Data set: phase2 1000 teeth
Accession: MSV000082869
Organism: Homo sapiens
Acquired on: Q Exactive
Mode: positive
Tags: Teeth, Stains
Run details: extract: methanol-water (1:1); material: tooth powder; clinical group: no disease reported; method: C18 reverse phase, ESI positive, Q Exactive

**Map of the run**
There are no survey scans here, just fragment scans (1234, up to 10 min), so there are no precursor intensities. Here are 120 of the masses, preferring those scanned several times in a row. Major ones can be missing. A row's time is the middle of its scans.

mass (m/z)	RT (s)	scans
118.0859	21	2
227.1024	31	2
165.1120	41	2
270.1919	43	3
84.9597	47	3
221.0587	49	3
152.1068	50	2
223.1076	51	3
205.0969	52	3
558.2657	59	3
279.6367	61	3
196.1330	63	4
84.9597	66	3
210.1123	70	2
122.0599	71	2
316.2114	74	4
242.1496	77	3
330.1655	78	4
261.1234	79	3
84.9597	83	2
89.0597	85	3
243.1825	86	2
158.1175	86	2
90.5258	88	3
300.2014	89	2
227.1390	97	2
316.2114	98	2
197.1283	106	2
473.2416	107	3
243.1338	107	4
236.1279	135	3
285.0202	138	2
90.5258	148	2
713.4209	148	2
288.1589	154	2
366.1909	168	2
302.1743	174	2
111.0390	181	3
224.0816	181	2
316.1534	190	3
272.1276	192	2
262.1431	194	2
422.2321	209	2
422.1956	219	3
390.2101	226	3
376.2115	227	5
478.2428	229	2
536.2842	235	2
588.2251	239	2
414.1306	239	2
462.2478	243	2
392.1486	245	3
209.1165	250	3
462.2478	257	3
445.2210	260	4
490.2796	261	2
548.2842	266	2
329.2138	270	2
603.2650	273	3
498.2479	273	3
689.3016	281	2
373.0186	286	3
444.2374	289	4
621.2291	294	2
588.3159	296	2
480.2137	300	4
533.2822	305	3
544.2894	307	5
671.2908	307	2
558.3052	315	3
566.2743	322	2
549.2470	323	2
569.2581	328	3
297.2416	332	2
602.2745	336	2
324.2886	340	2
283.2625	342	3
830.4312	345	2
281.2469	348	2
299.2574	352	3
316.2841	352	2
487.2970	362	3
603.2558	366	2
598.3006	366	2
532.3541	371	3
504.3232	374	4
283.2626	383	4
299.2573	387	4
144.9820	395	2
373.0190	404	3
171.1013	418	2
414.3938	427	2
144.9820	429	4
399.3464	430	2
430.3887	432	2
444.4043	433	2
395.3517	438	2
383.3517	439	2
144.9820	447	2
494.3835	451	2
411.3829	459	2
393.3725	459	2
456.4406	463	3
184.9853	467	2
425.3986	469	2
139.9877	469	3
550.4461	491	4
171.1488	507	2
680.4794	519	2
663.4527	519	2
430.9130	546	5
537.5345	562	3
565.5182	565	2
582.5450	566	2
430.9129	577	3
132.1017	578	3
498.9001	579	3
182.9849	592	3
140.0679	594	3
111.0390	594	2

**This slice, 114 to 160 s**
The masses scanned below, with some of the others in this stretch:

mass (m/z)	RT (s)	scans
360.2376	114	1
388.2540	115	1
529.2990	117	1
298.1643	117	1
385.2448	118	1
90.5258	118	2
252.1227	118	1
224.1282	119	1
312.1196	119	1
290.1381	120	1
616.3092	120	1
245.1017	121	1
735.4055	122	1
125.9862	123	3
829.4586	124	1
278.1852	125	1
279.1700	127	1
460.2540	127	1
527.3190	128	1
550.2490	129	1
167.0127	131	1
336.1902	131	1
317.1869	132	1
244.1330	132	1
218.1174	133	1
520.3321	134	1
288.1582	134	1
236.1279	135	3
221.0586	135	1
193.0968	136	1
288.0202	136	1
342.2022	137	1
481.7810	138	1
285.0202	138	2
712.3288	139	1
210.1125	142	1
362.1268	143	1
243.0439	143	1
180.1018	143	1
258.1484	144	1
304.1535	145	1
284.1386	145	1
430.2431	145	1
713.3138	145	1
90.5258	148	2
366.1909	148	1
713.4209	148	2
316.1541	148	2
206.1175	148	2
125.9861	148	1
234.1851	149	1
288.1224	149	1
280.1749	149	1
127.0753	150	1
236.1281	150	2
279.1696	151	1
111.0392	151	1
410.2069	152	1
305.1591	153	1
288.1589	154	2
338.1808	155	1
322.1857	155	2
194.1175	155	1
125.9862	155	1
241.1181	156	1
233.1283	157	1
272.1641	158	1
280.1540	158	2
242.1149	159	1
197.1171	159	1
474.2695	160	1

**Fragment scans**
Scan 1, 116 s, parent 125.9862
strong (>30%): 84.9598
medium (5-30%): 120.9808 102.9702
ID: Reads as calcium adduct ion (CaC3H4NO2+).

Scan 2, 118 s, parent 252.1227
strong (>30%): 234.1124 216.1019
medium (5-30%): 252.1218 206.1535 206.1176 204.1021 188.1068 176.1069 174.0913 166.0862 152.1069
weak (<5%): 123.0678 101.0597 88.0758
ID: Ion C13H18NO4+, likely [M+H]+ of C13H17NO4; structure open.
Peak assignments:
- 252.1218 = C13H18NO4+ precursor
- 234.1124 = C13H16NO3+ (H2O lost)
- 216.1019 = C13H14NO2+ (2 H2O lost)
- 206.1176 = C12H16NO2+ (CH2O2 lost)
- 204.1021 = C12H14NO2+ (CH4O2 lost)
- 188.1068 = C12H14NO+ (CH2O2 + H2O lost)
- 176.1069 = C11H14NO+ (C2H4O3 lost)
- 174.0913 = C11H12NO+ (C2H6O3 lost)
- 166.0862 = C9H12NO2+ (C4H6O2 lost)
- 152.1069 = C9H14NO+
- 101.0597 = C5H9O2+
- 88.0758 = C4H10NO+

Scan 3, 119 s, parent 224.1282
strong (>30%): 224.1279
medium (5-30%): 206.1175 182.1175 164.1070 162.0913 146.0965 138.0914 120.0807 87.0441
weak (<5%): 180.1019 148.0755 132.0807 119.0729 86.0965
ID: Composition C12H18NO3+; not identified further.
Peak assignments:
- 224.1279 = C12H18NO3+ precursor
- 206.1175 = C12H16NO2+ (H2O lost)
- 182.1175 = C10H16NO2+ (C2H2O lost)
- 180.1019 = C10H14NO2+ (C2H4O lost)
- 164.1070 = C10H14NO+ (C2H4O2 lost)
- 162.0913 = C10H12NO+ (C2H6O2 lost)
- 148.0755 = C9H10NO+ (C3H8O2 lost)
- 146.0965 = C10H12N+ (C2H6O3 lost)
- 138.0914 = C8H12NO+ (C4H6O2 lost)
- 132.0807 = C9H10N+ (C3H8O3 lost)
- 120.0807 = C8H10N+
- 87.0441 = C4H7O2+
- 86.0965 = C5H12N+

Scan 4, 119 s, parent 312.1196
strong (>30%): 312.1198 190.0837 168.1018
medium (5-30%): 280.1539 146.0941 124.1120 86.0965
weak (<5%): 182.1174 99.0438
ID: C16H19NO4, seen as [M+Na]+; assigned to Benzoylecgonine, CN1C2CCC1C(C(=O)O)C(OC(=O)c1ccccc1)C2. Likely class: Benzene and substituted derivatives.
Peak assignments:
- 312.1198 = C16H19NNaO4+ precursor
- 190.0837 = C9H13NNaO2+
- 168.1018 = C9H14NO2+ (piece *C1CC2CCC(C1C(=O)O)N2C)
- 146.0941 = C8H13NNa+
- 124.1120 = C8H14N+
- 86.0965 = C5H12N+
Possible structures for C16H19NO4 [M+Na]+ (probability):
- 0.91 Benzoylecgonine, CN1C2CCC1C(C(=O)O)C(OC(=O)c1ccccc1)C2
- 0.09 other

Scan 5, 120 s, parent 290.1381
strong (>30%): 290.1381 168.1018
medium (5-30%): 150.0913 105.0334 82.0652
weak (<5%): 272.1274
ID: Elutes with scan 4, and together they fit one molecule, C16H19NO4, as [M+Na]+ there and [M+H]+ here. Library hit: Benzoylecgonine; C16H19NO4; [M+H]+; CN1C2CCC1C(C(=O)O)C(OC(=O)c1ccccc1)C2. (Benzenoids / Benzene and substituted derivatives).
Peak assignments:
- 290.1381 = C16H20NO4+ precursor
- 272.1274 = C16H18NO3+ (H2O lost)
- 168.1018 = C9H14NO2+ (piece *C1CC2CCC(C1C(=O)O)N2C)
- 150.0913 = C9H12NO+
- 105.0334 = C7H5O+ benzoyl
- 82.0652 = C5H8N+

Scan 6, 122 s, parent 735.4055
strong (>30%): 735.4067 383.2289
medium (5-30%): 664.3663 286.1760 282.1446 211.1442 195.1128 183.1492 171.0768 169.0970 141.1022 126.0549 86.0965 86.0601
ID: Small ions: 169.0970 C8H13N2O2+, 141.1022 C7H13N2O+, 126.0549 C6H8NO2+, 86.0965 C5H12N+, 86.0601 C4H8NO+.

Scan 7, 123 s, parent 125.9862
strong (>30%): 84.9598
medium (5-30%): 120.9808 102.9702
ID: Reads as calcium adduct ion (CaC3H4NO2+).

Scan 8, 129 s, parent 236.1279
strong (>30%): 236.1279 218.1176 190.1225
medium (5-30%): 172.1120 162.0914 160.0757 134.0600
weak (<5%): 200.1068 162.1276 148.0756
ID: Ion C13H18NO3+, likely [M+H]+ of C13H17NO3; structure open.
Peak assignments:
- 236.1279 = C13H18NO3+ precursor
- 218.1176 = C13H16NO2+ (H2O lost)
- 190.1225 = C12H16NO+ (CH2O2 lost)
- 172.1120 = C12H14N+ (CH2O2 + H2O lost)
- 162.0914 = C10H12NO+ (C3H6O2 lost)
- 160.0757 = C10H10NO+ (C3H8O2 lost)
- 148.0756 = C9H10NO+ (C4H8O2 lost)
- 134.0600 = C8H8NO+

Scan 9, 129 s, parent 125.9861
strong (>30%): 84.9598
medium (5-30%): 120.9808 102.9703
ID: Reads as calcium adduct ion (CaC3H4NO2+).

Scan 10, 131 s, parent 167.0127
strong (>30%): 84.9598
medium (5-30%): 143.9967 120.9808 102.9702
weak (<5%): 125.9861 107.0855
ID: Reads as inorganic or metal-containing ion.

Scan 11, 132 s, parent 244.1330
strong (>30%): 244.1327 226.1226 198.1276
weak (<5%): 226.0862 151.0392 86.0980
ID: Composition C15H18NO2+; not identified further.
Peak assignments:
- 244.1327 = C15H18NO2+ precursor
- 226.1226 = C15H16NO+ (H2O lost)
- 198.1276 = C14H16N+ (CH2O2 lost)

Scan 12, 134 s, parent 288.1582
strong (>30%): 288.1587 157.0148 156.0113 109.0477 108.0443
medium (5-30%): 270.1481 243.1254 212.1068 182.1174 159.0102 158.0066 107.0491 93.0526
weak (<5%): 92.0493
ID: Ion C17H22NO3+, likely [M+H]+ of C17H21NO3; structure open. This scan alone may not settle the call.
Peak assignments:
- 288.1587 = C17H22NO3+ precursor
- 270.1481 = C17H20NO2+ (H2O lost)
- 212.1068 = C14H14NO+ (C3H8O2 lost)
- 182.1174 = C10H16NO2+
- 108.0443 = C6H6NO+
- 107.0491 = C7H7O+
- 92.0493 = C6H6N+

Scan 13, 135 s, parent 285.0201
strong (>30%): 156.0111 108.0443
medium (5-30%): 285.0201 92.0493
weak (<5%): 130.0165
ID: [M+H]+ of Sulfachloropyridazine (C10H9ClN4O2S); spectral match. Nc1ccc(S(=O)(=O)Nc2ccc(Cl)nn2)cc1. Class: Benzenoids / Benzene and substituted derivatives.
Peak assignments:
- 285.0201 = C10H10ClN4O2S+ precursor
- 156.0111 = C6H6NO2S+ (piece *S(=O)(=O)c1ccc(N)cc1)
- 130.0165 = C4H5ClN3+ (piece *Nc1ccc(Cl)nn1)
- 108.0443 = C6H6NO+
- 92.0493 = C6H6N+ (piece *c1ccc(N)cc1)

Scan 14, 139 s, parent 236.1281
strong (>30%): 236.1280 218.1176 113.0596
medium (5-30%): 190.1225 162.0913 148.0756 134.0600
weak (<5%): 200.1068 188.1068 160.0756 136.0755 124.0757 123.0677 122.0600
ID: Ion C13H18NO3+, likely [M+H]+ of C13H17NO3; structure open. Likely class: Benzoxazines.
Peak assignments:
- 236.1280 = C13H18NO3+ precursor
- 218.1176 = C13H16NO2+ (H2O lost)
- 200.1068 = C13H14NO+ (2 H2O lost)
- 190.1225 = C12H16NO+ (CH2O2 lost)
- 188.1068 = C12H14NO+ (CH4O2 lost)
- 162.0913 = C10H12NO+ (C3H6O2 lost)
- 160.0756 = C10H10NO+ (C3H8O2 lost)
- 148.0756 = C9H10NO+ (C4H8O2 lost)
- 134.0600 = C8H8NO+
- 124.0757 = C7H10NO+
- 122.0600 = C7H8NO+
- 113.0596 = C6H9O2+

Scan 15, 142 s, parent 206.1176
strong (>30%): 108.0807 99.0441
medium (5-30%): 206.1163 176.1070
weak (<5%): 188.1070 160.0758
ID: [M+H]+ of C12H15NO2; best candidate, uncertain: 1-(2,3-Dihydro-1H-pyrrolizin-5-yl)-1,4-pentanedione, CC(=O)CCC(=O)c1ccc2n1CCC2.
Peak assignments:
- 206.1163 = C12H16NO2+ precursor
- 188.1070 = C12H14NO+ (H2O lost)
- 176.1070 = C11H14NO+ (CH2O lost)
- 160.0758 = C10H10NO+ (C2H6O lost)
- 108.0807 = C7H10N+ (C5H6O2 lost)
- 99.0441 = C5H7O2+
Possible structures for C12H15NO2 [M+H]+ (probability):
- 0.58 1-(2,3-Dihydro-1H-pyrrolizin-5-yl)-1,4-pentanedione, CC(=O)CCC(=O)c1ccc2n1CCC2
- 0.06 N-(4-methylphenyl)-4-oxopentanamide, CC(=O)CCC(=O)Nc1ccc(C)cc1
- 0.36 other

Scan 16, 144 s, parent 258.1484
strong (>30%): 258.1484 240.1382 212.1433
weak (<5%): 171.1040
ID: Ion C16H20NO2+, likely [M+H]+ of C16H19NO2; structure open.
Peak assignments:
- 258.1484 = C16H20NO2+ precursor
- 240.1382 = C16H18NO+ (H2O lost)
- 212.1433 = C15H18N+ (CH2O2 lost)
Possible structures for C16H19NO2 [M+H]+ (probability):
- 0.14 7-quinolin-2-ylheptanoic acid, O=C(O)CCCCCCc1ccc2ccccc2n1
- 0.86 other

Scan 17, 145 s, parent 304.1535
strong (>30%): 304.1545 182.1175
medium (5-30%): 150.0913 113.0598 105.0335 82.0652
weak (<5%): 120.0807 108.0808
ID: Level 2: Cocaine | C17H21NO4 | [M+H]+ | COC(=O)C1C(OC(=O)c2ccccc2)CC2CCC1N2C.
Peak assignments:
- 304.1545 = C17H22NO4+ precursor
- 182.1175 = C10H16NO2+ (piece *C1CC2CCC(C1C(=O)OC)N2C)
- 150.0913 = C9H12NO+
- 108.0808 = C7H10N+
- 105.0335 = C7H5O+ benzoyl
- 82.0652 = C5H8N+

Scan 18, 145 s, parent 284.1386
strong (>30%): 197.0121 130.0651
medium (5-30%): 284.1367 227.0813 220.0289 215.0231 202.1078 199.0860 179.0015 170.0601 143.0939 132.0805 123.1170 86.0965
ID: [M+H]+ of C16H17N3O2; a weak lead is cyclo(L-Trp-L-Pro), O=C1NC(Cc2c[nH]c3ccccc23)C(=O)N2CCCC12 or something close to it.
Peak assignments:
- 284.1367 = C16H18N3O2+ precursor
- 227.0813 = C13H11N2O2+ (C3H7N lost)
- 199.0860 = C12H11N2O+ (C4H7NO lost)
- 170.0601 = C11H8NO+
- 132.0805 = C9H10N+
- 130.0651 = C9H8N+
- 86.0965 = C5H12N+

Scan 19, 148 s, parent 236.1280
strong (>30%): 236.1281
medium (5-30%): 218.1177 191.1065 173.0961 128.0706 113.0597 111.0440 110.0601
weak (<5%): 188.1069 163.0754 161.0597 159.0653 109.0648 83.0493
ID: Composition C13H18NO3+; not identified further.
Peak assignments:
- 236.1281 = C13H18NO3+ precursor
- 218.1177 = C13H16NO2+ (H2O lost)
- 191.1065 = C12H15O2+ (CH3NO lost)
- 188.1069 = C12H14NO+ (CH4O2 lost)
- 173.0961 = C12H13O+ (CH5NO2 lost)
- 163.0754 = C10H11O2+ (C3H7NO lost)
- 161.0597 = C10H9O2+ (C3H9NO lost)
- 128.0706 = C6H10NO2+
- 113.0597 = C6H9O2+
- 111.0440 = C6H7O2+
- 110.0601 = C6H8NO+
- 109.0648 = C7H9O+
- 83.0493 = C5H7O+

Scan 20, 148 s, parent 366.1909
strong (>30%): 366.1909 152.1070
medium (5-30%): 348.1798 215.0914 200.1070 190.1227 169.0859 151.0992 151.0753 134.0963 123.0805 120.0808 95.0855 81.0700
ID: Ion C19H28NO6+, likely [M+H]+ of C19H27NO6; structure open.
Peak assignments:
- 366.1909 = C19H28NO6+ precursor
- 348.1798 = C19H26NO5+ (H2O lost)
- 215.0914 = C10H15O5+
- 200.1070 = C13H14NO+
- 190.1227 = C12H16NO+
- 169.0859 = C9H13O3+
- 152.1070 = C9H14NO+
- 151.0992 = C9H13NO+•
- 151.0753 = C9H11O2+
- 134.0963 = C9H12N+
- 123.0805 = C8H11O+
- 120.0808 = C8H10N+
- 95.0855 = C7H11+
- 81.0700 = C6H9+

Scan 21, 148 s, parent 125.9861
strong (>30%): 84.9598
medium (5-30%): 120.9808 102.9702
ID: Reads as calcium adduct ion (CaC3H4NO2+).

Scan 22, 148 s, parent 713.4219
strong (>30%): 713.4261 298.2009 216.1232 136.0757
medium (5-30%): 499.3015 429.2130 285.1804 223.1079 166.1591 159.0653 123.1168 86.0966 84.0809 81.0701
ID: Small ions: 166.1591 C11H20N+, 159.0653 C7H11O4+, 136.0757 C8H10NO+, 123.1168 C9H15+, 86.0966 C5H12N+, 84.0809 C5H10N+, 81.0701 C6H9+. Possible markers: 136.0757 (tyrosine immonium), 84.0809 (lysine or pipecolate immonium). Candidate ion formulas, none certain: C36H61N2O12+ 0.14.

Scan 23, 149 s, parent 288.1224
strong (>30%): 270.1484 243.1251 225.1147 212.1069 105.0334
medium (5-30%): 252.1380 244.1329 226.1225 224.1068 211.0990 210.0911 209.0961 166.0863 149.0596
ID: Composition C16H18NO4+; not identified further.
Peak assignments:
- 244.1329 = C15H18NO2+ (CO2 lost)
- 243.1251 = C15H17NO2+•
- 226.1225 = C15H16NO+ (CH2O3 lost)
- 225.1147 = C15H15NO+•
- 224.1068 = C15H14NO+ (CH2O2 + H2O lost)
- 212.1069 = C14H14NO+ (C2H4O3 lost)
- 210.0911 = C14H12NO+ (C2H6O3 lost)
- 209.0961 = C15H13O+ (CH5NO3 lost)
- 166.0863 = C9H12NO2+
- 149.0596 = C9H9O2+
- 105.0334 = C7H5O+

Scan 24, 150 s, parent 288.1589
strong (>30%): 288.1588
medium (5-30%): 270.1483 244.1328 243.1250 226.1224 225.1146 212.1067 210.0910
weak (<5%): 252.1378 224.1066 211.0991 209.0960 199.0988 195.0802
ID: Ion C17H22NO3+, likely [M+H]+ of C17H21NO3; structure open.
Peak assignments:
- 288.1588 = C17H22NO3+ precursor
- 270.1483 = C17H20NO2+ (H2O lost)
- 252.1378 = C17H18NO+ (2 H2O lost)
- 244.1328 = C15H18NO2+ (C2H4O lost)
- 243.1250 = C15H17NO2+•
- 226.1224 = C15H16NO+ (C2H6O2 lost)
- 225.1146 = C15H15NO+•
- 224.1066 = C15H14NO+
- 212.1067 = C14H14NO+ (C3H8O2 lost)
- 210.0910 = C14H12NO+
- 209.0960 = C15H13O+
- 195.0802 = C14H11O+

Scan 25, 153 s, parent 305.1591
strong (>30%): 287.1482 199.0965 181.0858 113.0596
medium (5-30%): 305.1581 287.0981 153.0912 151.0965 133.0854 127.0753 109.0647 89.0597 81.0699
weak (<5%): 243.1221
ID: Best ion formula, uncertain: C14H25O7+.
Peak assignments:
- 305.1581 = C14H25O7+ precursor
- 287.1482 = C14H23O6+ (H2O lost)
- 199.0965 = C10H15O4+
- 153.0912 = C9H13O2+
- 151.0965 = C6H15O4+
- 133.0854 = C6H13O3+
- 127.0753 = C7H11O2+
- 113.0596 = C6H9O2+
- 109.0647 = C7H9O+
- 89.0597 = C4H9O2+
- 81.0699 = C6H9+

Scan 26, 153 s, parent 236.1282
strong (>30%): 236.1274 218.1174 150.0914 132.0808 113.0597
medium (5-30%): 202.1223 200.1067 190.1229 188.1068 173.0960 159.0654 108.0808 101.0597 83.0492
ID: Ion C13H18NO3+, likely [M+H]+ of C13H17NO3; structure open.
Peak assignments:
- 236.1274 = C13H18NO3+ precursor
- 218.1174 = C13H16NO2+ (H2O lost)
- 200.1067 = C13H14NO+ (2 H2O lost)
- 190.1229 = C12H16NO+ (CH2O2 lost)
- 188.1068 = C12H14NO+ (CH4O2 lost)
- 173.0960 = C12H13O+ (CH5NO2 lost)
- 150.0914 = C9H12NO+ (C4H6O2 lost)
- 132.0808 = C9H10N+
- 113.0597 = C6H9O2+
- 108.0808 = C7H10N+
- 101.0597 = C5H9O2+
- 83.0492 = C5H7O+

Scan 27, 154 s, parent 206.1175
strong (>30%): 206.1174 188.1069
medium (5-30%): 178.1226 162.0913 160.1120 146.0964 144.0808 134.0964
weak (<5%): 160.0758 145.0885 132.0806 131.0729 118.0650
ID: Composition C12H16NO2+; not identified further.
Peak assignments:
- 206.1174 = C12H16NO2+ precursor
- 188.1069 = C12H14NO+ (H2O lost)
- 178.1226 = C11H16NO+ (CO lost)
- 162.0913 = C10H12NO+ (C2H4O lost)
- 160.1120 = C11H14N+ (CH2O2 lost)
- 160.0758 = C10H10NO+ (C2H6O lost)
- 146.0964 = C10H12N+ (C2H4O2 lost)
- 144.0808 = C10H10N+ (C2H6O2 lost)
- 134.0964 = C9H12N+ (C3H4O2 lost)
- 132.0806 = C9H10N+ (C3H6O2 lost)

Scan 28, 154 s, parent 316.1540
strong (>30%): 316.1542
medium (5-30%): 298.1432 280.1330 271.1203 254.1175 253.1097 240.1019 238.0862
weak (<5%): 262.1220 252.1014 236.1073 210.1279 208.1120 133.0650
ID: Ion C18H22NO4+, likely [M+H]+ of C18H21NO4; structure open. Likely class: Benzene and substituted derivatives.
Peak assignments:
- 316.1542 = C18H22NO4+ precursor
- 298.1432 = C18H20NO3+ (H2O lost)
- 280.1330 = C18H18NO2+ (2 H2O lost)
- 271.1203 = C16H17NO3+•
- 262.1220 = C18H16NO+ (3 H2O lost)
- 254.1175 = C16H16NO2+ (C2H6O2 lost)
- 253.1097 = C16H15NO2+•
- 252.1014 = C16H14NO2+
- 240.1019 = C15H14NO2+ (C3H8O2 lost)
- 238.0862 = C15H12NO2+
- 236.1073 = C16H14NO+
- 210.1279 = C15H16N+
- 208.1120 = C15H14N+
- 133.0650 = C9H9O+

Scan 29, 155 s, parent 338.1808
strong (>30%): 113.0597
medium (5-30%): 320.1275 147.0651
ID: Ion C14H28NO8+, likely [M+NH4]+ of C14H24O8; structure open.
Peak assignments:
- 147.0651 = C6H11O4+
- 113.0597 = C6H9O2+

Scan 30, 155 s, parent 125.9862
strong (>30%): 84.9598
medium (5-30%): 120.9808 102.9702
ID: Reads as calcium adduct ion (CaC3H4NO2+).

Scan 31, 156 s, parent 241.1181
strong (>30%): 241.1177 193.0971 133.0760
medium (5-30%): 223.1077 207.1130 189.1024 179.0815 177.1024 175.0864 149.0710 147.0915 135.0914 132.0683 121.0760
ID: Ion C11H17N2O4+, likely [M+H]+ of C11H16N2O4; structure open. Likely class: Benzene and substituted derivatives.
Peak assignments:
- 241.1177 = C11H17N2O4+ precursor
- 223.1077 = C11H15N2O3+ (H2O lost)
- 193.0971 = C10H13N2O2+ (CH4O2 lost)
- 179.0815 = C9H11N2O2+ (C2H6O2 lost)
- 177.1024 = C10H13N2O+ (CH2O2 + H2O lost)
- 175.0864 = C10H11N2O+
- 149.0710 = C8H9N2O+ (C3H8O3 lost)
- 147.0915 = C9H11N2+ (C2H6O4 lost)
- 135.0914 = C8H11N2+
- 133.0760 = C8H9N2+
- 121.0760 = C7H9N2+

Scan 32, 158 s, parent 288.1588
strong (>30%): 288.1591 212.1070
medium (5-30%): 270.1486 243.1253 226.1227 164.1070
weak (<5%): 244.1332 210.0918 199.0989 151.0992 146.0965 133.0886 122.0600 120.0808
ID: Ion C17H22NO3+, likely [M+H]+ of C17H21NO3; structure open. Likely class: Benzene and substituted derivatives.
Peak assignments:
- 288.1591 = C17H22NO3+ precursor
- 270.1486 = C17H20NO2+ (H2O lost)
- 244.1332 = C15H18NO2+ (C2H4O lost)
- 243.1253 = C15H17NO2+•
- 226.1227 = C15H16NO+ (C2H6O2 lost)
- 212.1070 = C14H14NO+ (C3H8O2 lost)
- 210.0918 = C14H12NO+
- 164.1070 = C10H14NO+
- 151.0992 = C9H13NO+•
- 146.0965 = C10H12N+
- 122.0600 = C7H8NO+
- 120.0808 = C8H10N+

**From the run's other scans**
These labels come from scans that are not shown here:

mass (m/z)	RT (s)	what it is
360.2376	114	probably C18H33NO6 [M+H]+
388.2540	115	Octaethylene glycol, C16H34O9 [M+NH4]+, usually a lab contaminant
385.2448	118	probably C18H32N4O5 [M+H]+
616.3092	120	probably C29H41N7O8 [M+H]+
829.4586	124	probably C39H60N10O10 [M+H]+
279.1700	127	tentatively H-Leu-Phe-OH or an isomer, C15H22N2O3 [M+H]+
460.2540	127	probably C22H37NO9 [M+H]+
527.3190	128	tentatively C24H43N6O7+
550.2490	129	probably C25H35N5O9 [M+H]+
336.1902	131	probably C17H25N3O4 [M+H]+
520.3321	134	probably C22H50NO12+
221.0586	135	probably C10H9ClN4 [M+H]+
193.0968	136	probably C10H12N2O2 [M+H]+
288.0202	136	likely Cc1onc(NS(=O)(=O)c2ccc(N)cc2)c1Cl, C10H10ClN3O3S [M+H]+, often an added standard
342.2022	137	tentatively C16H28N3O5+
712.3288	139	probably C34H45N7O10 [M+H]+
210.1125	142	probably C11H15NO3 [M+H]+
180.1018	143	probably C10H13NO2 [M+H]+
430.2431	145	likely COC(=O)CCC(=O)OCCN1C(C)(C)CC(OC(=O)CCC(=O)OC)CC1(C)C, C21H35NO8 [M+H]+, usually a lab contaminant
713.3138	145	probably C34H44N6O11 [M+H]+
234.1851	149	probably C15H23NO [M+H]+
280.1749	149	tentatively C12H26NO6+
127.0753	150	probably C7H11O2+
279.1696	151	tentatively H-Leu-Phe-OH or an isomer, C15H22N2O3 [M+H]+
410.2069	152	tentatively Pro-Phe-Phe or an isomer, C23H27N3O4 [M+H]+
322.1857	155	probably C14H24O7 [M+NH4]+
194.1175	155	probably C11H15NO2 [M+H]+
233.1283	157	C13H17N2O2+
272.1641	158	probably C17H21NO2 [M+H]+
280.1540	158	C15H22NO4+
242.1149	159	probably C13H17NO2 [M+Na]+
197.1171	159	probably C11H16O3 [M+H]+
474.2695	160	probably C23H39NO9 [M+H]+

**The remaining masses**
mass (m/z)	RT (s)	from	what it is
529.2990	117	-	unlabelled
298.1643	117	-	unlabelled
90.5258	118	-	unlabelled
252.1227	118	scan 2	probably C13H17NO4 [M+H]+
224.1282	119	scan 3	C12H18NO3+
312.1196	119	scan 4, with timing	probably [M+Na]+ of the molecule that gives 290.1381 (putatively Benzoylecgonine)
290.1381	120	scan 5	putatively Benzoylecgonine, C16H19NO4 [M+H]+
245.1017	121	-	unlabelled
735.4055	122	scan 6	unlabelled
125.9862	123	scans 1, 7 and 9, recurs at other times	probably a calcium adduct ion (perhaps background, or a peak's tail)
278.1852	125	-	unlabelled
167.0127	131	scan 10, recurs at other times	probably an inorganic or metal-containing ion (perhaps background, or a peak's tail)
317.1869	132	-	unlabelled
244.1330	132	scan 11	C15H18NO2+
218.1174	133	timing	probably [M+H-H2O]+ of the molecule that gives 236.1279 (C13H17NO3)
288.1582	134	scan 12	probably C17H21NO3 [M+H]+
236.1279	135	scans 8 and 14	probably C13H17NO3 [M+H]+
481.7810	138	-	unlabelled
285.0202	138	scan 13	putatively Sulfachloropyridazine, C10H9ClN4O2S [M+H]+, often an added standard
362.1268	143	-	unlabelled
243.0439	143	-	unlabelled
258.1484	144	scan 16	probably C16H19NO2 [M+H]+
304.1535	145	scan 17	putatively Cocaine, C17H21NO4 [M+H]+
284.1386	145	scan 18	tentatively cyclo(L-Trp-L-Pro) or an isomer, C16H17N3O2 [M+H]+
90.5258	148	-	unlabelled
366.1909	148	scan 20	probably C19H27NO6 [M+H]+
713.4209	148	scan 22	unlabelled
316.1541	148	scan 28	probably C18H21NO4 [M+H]+
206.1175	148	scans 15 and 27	tentatively 1-(2,3-Dihydro-1H-pyrrolizin-5-yl)-1,4-pentanedione, C12H15NO2 [M+H]+
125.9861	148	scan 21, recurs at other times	probably a calcium adduct ion (perhaps background, or a peak's tail)
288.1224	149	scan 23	C16H18NO4+
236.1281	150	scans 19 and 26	probably C13H17NO3 [M+H]+
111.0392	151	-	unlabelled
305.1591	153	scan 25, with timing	probably [M+H]+ of the molecule that gives 322.1857 (C14H24O7)
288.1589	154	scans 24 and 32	probably C17H21NO3 [M+H]+
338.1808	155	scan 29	probably C14H24O8 [M+NH4]+
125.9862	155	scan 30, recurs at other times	probably a calcium adduct ion (perhaps background, or a peak's tail)
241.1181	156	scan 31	probably C11H16N2O4 [M+H]+

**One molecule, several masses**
- At 120 s, 2 masses probably come from one molecule, putatively Benzoylecgonine (C16H19NO4): 290.1381 [M+H]+ and 312.1196 [M+Na]+.
- At 135 s, 2 masses probably come from one molecule, C13H17NO3: 236.1279 [M+H]+ and 218.1174 [M+H-H2O]+.
- At 155 s, 2 masses probably come from one molecule, C14H24O7: 322.1857 [M+NH4]+ and 305.1591 [M+H]+.